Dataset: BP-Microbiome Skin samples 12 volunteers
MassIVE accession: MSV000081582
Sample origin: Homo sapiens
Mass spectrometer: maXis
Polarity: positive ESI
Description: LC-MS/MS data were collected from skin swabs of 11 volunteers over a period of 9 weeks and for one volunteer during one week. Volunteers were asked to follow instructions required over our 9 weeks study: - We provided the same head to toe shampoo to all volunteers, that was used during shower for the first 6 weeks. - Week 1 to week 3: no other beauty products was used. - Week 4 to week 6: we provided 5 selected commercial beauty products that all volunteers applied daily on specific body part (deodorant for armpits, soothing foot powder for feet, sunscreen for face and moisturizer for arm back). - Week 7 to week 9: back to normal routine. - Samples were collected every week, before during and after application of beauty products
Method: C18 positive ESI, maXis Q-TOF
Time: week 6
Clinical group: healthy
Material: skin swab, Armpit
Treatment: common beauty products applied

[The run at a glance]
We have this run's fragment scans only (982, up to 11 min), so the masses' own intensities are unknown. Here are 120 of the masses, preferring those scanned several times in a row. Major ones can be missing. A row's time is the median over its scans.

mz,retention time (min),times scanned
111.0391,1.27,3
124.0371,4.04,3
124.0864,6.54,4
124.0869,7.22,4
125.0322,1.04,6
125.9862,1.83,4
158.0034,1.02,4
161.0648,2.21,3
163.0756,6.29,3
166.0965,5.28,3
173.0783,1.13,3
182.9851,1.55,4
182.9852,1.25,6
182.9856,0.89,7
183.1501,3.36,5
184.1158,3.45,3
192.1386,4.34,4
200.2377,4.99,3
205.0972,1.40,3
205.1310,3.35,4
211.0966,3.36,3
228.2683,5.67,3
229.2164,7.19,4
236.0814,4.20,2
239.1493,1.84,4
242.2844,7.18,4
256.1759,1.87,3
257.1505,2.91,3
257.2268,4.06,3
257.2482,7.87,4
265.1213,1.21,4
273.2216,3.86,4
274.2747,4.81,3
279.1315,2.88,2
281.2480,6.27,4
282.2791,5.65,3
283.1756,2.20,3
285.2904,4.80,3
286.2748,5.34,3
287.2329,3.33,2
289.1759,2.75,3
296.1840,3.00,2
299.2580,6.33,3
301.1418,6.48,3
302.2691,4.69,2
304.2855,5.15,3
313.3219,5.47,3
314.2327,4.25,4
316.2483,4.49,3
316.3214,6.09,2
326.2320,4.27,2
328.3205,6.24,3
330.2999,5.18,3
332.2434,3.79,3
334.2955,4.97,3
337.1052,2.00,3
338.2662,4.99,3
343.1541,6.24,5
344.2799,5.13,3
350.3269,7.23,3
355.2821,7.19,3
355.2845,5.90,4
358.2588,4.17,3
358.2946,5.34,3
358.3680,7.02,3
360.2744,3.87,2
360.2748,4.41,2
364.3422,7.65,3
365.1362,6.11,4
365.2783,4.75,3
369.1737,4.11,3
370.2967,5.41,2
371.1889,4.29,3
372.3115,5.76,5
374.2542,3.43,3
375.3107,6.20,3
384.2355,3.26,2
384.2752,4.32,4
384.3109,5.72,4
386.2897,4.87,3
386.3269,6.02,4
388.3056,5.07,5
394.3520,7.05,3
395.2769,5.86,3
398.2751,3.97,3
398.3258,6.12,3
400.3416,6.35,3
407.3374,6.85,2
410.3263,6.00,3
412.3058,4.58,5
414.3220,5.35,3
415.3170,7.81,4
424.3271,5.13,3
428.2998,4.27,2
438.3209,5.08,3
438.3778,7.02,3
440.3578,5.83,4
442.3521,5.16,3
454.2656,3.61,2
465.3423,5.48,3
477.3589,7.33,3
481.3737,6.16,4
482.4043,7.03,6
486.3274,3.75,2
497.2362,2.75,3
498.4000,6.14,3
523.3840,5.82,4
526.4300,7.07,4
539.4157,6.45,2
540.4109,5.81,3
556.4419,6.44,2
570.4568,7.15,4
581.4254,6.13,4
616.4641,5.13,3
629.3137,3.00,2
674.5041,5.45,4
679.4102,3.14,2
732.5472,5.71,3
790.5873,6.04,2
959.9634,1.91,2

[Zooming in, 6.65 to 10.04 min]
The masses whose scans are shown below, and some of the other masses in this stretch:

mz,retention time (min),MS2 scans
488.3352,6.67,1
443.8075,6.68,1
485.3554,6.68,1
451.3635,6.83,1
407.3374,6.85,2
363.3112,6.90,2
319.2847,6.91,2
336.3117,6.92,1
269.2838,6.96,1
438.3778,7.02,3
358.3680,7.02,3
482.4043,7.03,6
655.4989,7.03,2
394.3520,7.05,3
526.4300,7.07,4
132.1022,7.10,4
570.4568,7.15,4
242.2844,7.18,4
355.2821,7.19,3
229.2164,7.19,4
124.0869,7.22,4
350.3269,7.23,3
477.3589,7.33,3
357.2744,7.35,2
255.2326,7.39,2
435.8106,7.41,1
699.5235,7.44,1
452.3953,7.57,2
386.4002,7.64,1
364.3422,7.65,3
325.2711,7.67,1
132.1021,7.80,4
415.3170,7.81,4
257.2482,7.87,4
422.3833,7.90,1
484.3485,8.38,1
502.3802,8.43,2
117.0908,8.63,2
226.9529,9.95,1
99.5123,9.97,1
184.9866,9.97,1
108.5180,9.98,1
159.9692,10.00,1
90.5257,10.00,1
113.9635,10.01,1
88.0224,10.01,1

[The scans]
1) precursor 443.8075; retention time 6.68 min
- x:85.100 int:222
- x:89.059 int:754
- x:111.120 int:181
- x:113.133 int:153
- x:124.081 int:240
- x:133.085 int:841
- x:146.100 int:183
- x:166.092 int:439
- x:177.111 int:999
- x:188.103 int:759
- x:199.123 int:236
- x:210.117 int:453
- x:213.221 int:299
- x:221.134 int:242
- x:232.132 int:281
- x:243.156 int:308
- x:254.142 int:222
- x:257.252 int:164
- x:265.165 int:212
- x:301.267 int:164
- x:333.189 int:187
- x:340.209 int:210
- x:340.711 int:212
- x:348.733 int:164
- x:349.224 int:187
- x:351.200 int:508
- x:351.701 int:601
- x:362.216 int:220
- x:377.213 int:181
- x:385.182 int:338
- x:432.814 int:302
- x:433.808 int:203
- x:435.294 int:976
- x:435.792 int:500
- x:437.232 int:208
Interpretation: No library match. Formula: undetermined. Low-mass fragments fit 113.133 C8H17+, 89.059 C4H9O2+, 85.100 C6H13+. Possible markers: 89.059 (polyethylene glycol unit).

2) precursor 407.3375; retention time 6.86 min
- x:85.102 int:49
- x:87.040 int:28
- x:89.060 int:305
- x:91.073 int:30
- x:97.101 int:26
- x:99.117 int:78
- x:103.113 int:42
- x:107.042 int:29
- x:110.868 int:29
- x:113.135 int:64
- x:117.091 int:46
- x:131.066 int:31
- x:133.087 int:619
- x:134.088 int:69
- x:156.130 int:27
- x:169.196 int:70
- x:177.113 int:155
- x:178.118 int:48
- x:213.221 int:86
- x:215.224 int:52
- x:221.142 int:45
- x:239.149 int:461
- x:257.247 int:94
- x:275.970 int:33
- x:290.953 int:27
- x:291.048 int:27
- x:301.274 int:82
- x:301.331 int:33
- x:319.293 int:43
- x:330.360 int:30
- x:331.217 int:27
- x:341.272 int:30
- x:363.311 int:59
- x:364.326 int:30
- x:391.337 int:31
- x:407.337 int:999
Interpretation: Formula C22H46O6, ion [M+H]+. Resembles Laureth-5 (C(C)CCCCCCCCCCOCCOCCOCCOCCOCCO) but not peak for peak; possibly an isomer. Branching and double-bond position are not determined by this spectrum. (Organic oxygen compounds / Organooxygen compounds).
Annotated peaks: 85.102 = C6H13+ | 97.101 = C7H13+ | 99.117 = C7H15+ | 117.091 = C6H13O2+ | 169.196 = C12H25+ | 239.149 = C10H23O6+ | 407.337 = C22H47O6+ (precursor)

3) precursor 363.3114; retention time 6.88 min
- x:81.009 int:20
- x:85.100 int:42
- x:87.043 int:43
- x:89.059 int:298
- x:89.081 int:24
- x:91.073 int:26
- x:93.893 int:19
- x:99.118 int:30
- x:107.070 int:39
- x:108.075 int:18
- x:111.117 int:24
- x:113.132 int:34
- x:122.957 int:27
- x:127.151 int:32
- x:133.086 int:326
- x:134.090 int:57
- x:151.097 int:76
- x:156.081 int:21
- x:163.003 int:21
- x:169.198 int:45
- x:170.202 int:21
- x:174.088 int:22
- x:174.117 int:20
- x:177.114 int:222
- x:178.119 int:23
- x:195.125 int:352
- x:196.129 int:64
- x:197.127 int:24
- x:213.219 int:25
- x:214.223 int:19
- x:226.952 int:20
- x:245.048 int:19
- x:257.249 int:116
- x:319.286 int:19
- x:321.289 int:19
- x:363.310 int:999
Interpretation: The ion is C20H43O5+. (p = 1.00).
Annotated peaks: 85.100 = C6H13+ | 87.043 = C4H7O2+ | 99.118 = C7H15+ | 107.070 = C4H11O3+ | 111.117 = C8H15+ | 113.132 = C8H17+ | 151.097 = C6H15O4+ | 257.249 = C16H33O2+ | 319.286 = C18H39O4+ (C2H4O lost) | 363.310 = C20H43O5+ (precursor)

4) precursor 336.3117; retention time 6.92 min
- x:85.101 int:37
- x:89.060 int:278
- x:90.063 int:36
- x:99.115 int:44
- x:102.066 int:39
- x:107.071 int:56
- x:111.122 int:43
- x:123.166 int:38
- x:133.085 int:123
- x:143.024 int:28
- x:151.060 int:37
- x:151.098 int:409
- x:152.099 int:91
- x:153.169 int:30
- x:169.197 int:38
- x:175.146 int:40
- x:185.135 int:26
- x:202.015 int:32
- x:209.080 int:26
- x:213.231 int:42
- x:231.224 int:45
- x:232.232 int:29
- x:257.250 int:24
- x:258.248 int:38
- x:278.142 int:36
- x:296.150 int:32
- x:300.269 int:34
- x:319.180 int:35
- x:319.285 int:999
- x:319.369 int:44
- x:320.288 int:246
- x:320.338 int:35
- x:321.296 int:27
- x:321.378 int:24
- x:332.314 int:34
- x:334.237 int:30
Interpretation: Likely Triethylene Glycol Monododecyl Ether, CCCCCCCCCCCCOCCOCCOCCO or a close isomer (C18H38O4, [M+NH4]+). (p = 0.77). Class: Organooxygen compounds.
Annotated peaks: 99.115 = C7H15+ | 107.071 = C4H11O3+ | 151.098 = C6H15O4+ | 319.285 = C18H39O4+ (NH3 lost)

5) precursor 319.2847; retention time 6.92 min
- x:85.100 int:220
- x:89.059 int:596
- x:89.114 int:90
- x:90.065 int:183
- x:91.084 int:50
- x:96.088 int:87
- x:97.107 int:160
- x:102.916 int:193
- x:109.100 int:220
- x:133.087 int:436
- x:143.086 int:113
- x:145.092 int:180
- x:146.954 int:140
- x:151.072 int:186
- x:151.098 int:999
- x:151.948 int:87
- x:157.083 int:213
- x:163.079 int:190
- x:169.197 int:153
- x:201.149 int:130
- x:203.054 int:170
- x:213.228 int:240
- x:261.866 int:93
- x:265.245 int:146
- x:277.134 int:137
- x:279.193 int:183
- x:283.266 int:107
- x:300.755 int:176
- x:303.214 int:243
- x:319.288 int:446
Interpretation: Appears at about the same time as scan 4, and the two masses fit one molecule, C18H38O4, as [M+NH4]+ there and [M+H]+ here. That would make the ion C18H39O4+.

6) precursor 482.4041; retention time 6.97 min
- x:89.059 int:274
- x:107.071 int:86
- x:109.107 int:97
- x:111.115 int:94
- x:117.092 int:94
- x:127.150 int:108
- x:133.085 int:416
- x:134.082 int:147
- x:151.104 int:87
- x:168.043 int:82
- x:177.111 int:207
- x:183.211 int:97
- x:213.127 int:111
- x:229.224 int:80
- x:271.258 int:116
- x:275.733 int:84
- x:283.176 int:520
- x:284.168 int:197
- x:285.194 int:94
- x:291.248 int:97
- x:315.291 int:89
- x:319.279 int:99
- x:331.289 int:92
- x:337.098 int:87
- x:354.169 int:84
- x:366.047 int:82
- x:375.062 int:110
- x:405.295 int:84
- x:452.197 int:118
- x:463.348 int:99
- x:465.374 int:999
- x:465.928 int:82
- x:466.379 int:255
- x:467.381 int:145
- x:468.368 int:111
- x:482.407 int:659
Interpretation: Likely formula C25H52O7 ([M+NH4]+, ion C25H56NO7+). (p = 0.84). Class: Organooxygen compounds. A better scan would help confirm this.
Annotated peaks: 107.071 = C4H11O3+ | 117.092 = C6H13O2+ | 183.211 = C13H27+ | 283.176 = C12H27O7+ | 284.168 = C11H26NO7+ | 465.374 = C25H53O7+ (NH3 lost) | 482.407 = C25H56NO7+ (precursor)
Ranked candidates for C25H52O7 [M+NH4]+: CCCCCCCCCCCCCOCCOCCOCCOCCOCCOCCO: 27% | CC(C)CCCCCCCCCCOCCOCCOCCOCCOCCOCCO: 12% | none of these: 61%

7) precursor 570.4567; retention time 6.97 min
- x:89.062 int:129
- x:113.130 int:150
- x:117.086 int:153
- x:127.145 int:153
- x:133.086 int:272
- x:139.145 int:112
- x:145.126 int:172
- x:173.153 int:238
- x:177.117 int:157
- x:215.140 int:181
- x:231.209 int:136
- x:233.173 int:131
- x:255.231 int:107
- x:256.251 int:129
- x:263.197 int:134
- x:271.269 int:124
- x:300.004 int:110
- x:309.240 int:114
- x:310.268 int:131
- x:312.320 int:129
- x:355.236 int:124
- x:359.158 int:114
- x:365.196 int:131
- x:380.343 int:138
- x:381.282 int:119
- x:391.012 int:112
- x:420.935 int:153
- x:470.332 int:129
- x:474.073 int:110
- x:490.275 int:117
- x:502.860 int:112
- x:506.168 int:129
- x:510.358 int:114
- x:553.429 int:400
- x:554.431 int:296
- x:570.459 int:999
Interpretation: Tentative composition C29H64NO9+. The call may need more than this one scan.

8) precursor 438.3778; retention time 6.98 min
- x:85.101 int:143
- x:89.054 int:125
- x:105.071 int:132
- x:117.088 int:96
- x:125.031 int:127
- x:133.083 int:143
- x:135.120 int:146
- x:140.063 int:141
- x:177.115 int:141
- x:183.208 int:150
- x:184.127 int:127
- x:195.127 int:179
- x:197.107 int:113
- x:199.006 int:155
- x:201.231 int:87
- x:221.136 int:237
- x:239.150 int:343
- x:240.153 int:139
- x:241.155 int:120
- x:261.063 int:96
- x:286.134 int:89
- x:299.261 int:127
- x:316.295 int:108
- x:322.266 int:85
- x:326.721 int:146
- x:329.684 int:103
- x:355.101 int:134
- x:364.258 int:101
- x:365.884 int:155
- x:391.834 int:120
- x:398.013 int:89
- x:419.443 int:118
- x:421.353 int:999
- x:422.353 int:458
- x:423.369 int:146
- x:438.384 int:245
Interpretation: The ion is C23H52NO6+. A better scan would help confirm this.

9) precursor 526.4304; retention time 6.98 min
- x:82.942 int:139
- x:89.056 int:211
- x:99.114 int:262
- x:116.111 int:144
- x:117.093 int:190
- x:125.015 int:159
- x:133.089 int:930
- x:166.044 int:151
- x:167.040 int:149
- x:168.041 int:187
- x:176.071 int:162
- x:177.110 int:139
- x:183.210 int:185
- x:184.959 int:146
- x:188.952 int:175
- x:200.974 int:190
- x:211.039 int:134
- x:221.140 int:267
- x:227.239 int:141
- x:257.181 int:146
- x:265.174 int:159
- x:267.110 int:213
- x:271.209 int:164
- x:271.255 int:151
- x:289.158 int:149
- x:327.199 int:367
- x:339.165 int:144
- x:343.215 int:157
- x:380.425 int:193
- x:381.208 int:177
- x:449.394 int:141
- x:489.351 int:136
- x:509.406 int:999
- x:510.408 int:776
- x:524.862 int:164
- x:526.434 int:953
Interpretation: Tentative composition C27H60NO8+. A better scan would help confirm this.

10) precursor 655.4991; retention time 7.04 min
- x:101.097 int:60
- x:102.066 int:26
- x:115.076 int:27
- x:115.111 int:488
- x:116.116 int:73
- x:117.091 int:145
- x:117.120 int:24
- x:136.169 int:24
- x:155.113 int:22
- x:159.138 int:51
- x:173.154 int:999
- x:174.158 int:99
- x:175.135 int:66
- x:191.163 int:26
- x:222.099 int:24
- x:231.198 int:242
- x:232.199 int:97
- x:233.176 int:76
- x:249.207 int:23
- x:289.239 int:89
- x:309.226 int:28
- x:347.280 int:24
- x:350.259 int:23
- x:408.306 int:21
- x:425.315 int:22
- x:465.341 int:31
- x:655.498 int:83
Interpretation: Likely formula C34H70O11 ([M+H]+, ion C34H71O11+). (p = 0.96). Class: Organooxygen compounds.
Annotated peaks: 101.097 = C6H13O+ | 115.111 = C7H15O+ | 117.091 = C6H13O2+ | 159.138 = C9H19O2+ | 173.154 = C10H21O2+ | 233.176 = C12H25O4+ | 289.239 = C16H33O4+ | 655.498 = C34H71O11+ (precursor)
Ranked candidates for C34H70O11 [M+H]+: CCCCOC(C)COC(C)COC(C)COC(C)COC(C)COC(C)COC(C)COC(C)COC(C)COC(C)CO: 23% | CCCCOCC(C)OCC(C)OCC(C)OCC(C)OCC(C)OCC(C)OCC(C)OCC(C)OCC(C)OCC(C)O (in silico): 8% | none of these: 69%

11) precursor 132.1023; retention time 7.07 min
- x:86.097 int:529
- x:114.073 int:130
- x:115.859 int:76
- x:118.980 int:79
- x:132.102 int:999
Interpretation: Likely formula C6H13NO2 ([M+H]+, ion C6H14NO2+). (p = 0.97). Class: Carboxylic acids and derivatives.
Annotated peaks: 86.097 = C5H12N+ (CH2O2 lost) | 132.102 = C6H14NO2+ (precursor)

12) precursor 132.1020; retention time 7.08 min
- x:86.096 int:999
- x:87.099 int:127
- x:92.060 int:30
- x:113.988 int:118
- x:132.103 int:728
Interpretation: Likely formula C6H13NO2 ([M+H]+, ion C6H14NO2+). (p = 0.96). Class: Carboxylic acids and derivatives.
Annotated peaks: 86.096 = C5H12N+ (CH2O2 lost) | 132.103 = C6H14NO2+ (precursor)
Ranked candidates for C6H13NO2 [M+H]+: Leucine, CC(C)CC(N)C(=O)O: 35% | none of these: 65%

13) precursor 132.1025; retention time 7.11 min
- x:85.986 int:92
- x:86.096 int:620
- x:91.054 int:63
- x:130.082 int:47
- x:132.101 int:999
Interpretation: Likely formula C6H13NO2 ([M+H]+, ion C6H14NO2+). (p = 0.92). Class: Carboxylic acids and derivatives.
Annotated peaks: 86.096 = C5H12N+ (CH2O2 lost) | 132.101 = C6H14NO2+ (precursor)
Ranked candidates for C6H13NO2 [M+H]+: Leucine, CC(C)CC(N)C(=O)O: 37% | none of these: 63%

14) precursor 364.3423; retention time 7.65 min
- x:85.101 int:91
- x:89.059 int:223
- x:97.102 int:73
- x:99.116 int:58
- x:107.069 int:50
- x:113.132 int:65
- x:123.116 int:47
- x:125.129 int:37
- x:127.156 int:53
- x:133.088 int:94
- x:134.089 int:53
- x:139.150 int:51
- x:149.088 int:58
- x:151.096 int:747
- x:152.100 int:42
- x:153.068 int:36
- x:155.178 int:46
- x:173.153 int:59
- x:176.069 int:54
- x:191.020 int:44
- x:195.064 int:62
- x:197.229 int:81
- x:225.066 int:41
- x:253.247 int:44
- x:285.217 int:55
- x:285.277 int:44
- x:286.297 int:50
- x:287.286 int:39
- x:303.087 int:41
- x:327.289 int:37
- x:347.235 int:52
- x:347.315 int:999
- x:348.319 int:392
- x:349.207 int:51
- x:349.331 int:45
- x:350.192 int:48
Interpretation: Likely formula C20H42O4 ([M+NH4]+, ion C20H46NO4+). (p = 0.93). Class: Organooxygen compounds.
Annotated peaks: 85.101 = C6H13+ | 97.102 = C7H13+ | 99.116 = C7H15+ | 107.069 = C4H11O3+ | 113.132 = C8H17+ | 123.116 = C9H15+ | 151.096 = C6H15O4+ | 155.178 = C11H23+ | 173.153 = C10H21O2+ | 285.277 = C18H37O2+ | 347.315 = C20H43O4+ (NH3 lost)
Ranked candidates for C20H42O4 [M+NH4]+: 2-[2-(2-tetradecoxyethoxy)ethoxy]ethanol, CCCCCCCCCCCCCCOCCOCCOCCO: 47% | none of these: 53%

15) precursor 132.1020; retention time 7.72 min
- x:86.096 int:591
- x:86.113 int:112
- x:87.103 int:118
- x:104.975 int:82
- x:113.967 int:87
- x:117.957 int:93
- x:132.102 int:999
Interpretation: Likely formula C6H13NO2 ([M+H]+, ion C6H14NO2+). (p = 0.97). Class: Carboxylic acids and derivatives.
Annotated peaks: 86.096 = C5H12N+ (CH2O2 lost) | 132.102 = C6H14NO2+ (precursor)
Ranked candidates for C6H13NO2 [M+H]+: Leucine, CC(C)CC(N)C(=O)O: 30% | Isoleucine, CCC(C)C(N)C(=O)O: 7% | none of these: 63%

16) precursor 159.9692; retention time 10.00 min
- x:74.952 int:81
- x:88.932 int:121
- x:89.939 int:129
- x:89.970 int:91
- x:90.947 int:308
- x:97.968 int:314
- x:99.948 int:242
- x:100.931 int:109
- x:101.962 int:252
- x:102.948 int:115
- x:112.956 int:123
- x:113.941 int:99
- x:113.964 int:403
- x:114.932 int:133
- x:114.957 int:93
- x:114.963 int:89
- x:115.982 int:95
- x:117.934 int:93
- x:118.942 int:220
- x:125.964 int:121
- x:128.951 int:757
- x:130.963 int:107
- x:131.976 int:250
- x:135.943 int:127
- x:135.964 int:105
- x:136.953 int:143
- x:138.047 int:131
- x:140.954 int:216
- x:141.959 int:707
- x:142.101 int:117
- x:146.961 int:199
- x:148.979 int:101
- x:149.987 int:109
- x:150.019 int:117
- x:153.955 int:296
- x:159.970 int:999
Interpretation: Reads as inorganic or metal-containing ion. A better scan would help confirm this. (p = 0.78)

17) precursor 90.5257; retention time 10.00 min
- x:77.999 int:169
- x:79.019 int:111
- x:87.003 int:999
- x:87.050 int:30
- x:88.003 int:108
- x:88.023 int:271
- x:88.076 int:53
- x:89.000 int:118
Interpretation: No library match. Formula: undetermined.

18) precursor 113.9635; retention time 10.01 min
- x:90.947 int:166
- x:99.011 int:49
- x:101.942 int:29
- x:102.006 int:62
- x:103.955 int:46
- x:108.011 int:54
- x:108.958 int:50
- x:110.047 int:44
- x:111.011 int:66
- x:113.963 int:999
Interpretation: Reads as inorganic or metal-containing ion. A better scan would help confirm this. (p = 0.77)

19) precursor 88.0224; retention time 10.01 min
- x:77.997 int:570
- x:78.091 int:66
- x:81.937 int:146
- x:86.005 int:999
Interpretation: The ion is C3H6NS+. A better scan would help confirm this.

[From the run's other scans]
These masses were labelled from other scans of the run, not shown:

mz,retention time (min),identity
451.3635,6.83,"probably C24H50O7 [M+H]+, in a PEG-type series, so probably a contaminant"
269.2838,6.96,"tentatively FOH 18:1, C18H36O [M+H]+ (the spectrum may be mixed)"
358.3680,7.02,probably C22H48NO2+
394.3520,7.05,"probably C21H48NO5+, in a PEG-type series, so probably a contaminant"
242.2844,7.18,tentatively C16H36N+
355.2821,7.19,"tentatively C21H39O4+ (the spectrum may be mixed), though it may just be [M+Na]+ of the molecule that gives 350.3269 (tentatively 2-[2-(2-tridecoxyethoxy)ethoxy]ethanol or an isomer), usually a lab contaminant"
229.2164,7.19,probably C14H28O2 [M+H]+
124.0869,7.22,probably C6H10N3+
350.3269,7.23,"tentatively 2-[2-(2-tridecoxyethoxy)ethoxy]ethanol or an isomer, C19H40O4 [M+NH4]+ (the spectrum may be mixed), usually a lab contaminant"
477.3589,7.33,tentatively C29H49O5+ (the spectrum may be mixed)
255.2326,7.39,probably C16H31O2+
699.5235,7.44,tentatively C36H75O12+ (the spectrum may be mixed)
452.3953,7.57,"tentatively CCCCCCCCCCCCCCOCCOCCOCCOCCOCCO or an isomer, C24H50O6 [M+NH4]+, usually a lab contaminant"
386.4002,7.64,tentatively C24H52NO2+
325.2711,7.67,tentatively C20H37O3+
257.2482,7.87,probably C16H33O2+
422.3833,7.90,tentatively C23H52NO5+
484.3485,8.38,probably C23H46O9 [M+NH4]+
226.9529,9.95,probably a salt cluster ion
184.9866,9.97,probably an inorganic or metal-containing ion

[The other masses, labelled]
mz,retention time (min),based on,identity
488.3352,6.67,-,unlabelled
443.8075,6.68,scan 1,unlabelled
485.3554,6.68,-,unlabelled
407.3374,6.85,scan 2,"tentatively Laureth-5 or an isomer, C22H46O6 [M+H]+, usually a lab contaminant"
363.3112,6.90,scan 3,"C20H43O5+, in a PEG-type series, so probably a contaminant"
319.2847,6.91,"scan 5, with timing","probably [M+H]+ of the molecule that gives 336.3117 (likely Triethylene Glycol Monododecyl Ether or an isomer), usually a lab contaminant"
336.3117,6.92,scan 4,"likely Triethylene Glycol Monododecyl Ether or an isomer, C18H38O4 [M+NH4]+, usually a lab contaminant"
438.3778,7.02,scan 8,"probably C23H52NO6+, in a PEG-type series, so probably a contaminant"
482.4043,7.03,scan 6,"probably C25H52O7 [M+NH4]+, in a PEG-type series, so probably a contaminant"
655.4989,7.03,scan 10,probably C34H70O11 [M+H]+
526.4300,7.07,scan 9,"tentatively C27H60NO8+, in a PEG-type series, so probably a contaminant"
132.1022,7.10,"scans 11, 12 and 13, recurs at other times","probably C6H13NO2 [M+H]+ (perhaps background, or a peak's tail)"
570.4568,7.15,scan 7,"tentatively C29H64NO9+, in a PEG-type series, so probably a contaminant"
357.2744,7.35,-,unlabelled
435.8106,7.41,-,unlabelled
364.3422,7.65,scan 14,probably C20H42O4 [M+NH4]+
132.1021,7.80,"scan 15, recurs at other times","probably C6H13NO2 [M+H]+ (perhaps background, or a peak's tail)"
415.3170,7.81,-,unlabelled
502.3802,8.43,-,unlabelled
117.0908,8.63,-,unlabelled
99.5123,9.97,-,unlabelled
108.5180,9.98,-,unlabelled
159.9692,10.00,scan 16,probably an inorganic or metal-containing ion
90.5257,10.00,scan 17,unlabelled
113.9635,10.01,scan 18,probably an inorganic or metal-containing ion
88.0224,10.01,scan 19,probably C3H6NS+

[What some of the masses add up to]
- At 6.92 min, 2 masses probably come from one molecule, likely Triethylene Glycol Monododecyl Ether or an isomer (C18H38O4), usually a lab contaminant: 336.3117 [M+NH4]+ and 319.2847 [M+H]+.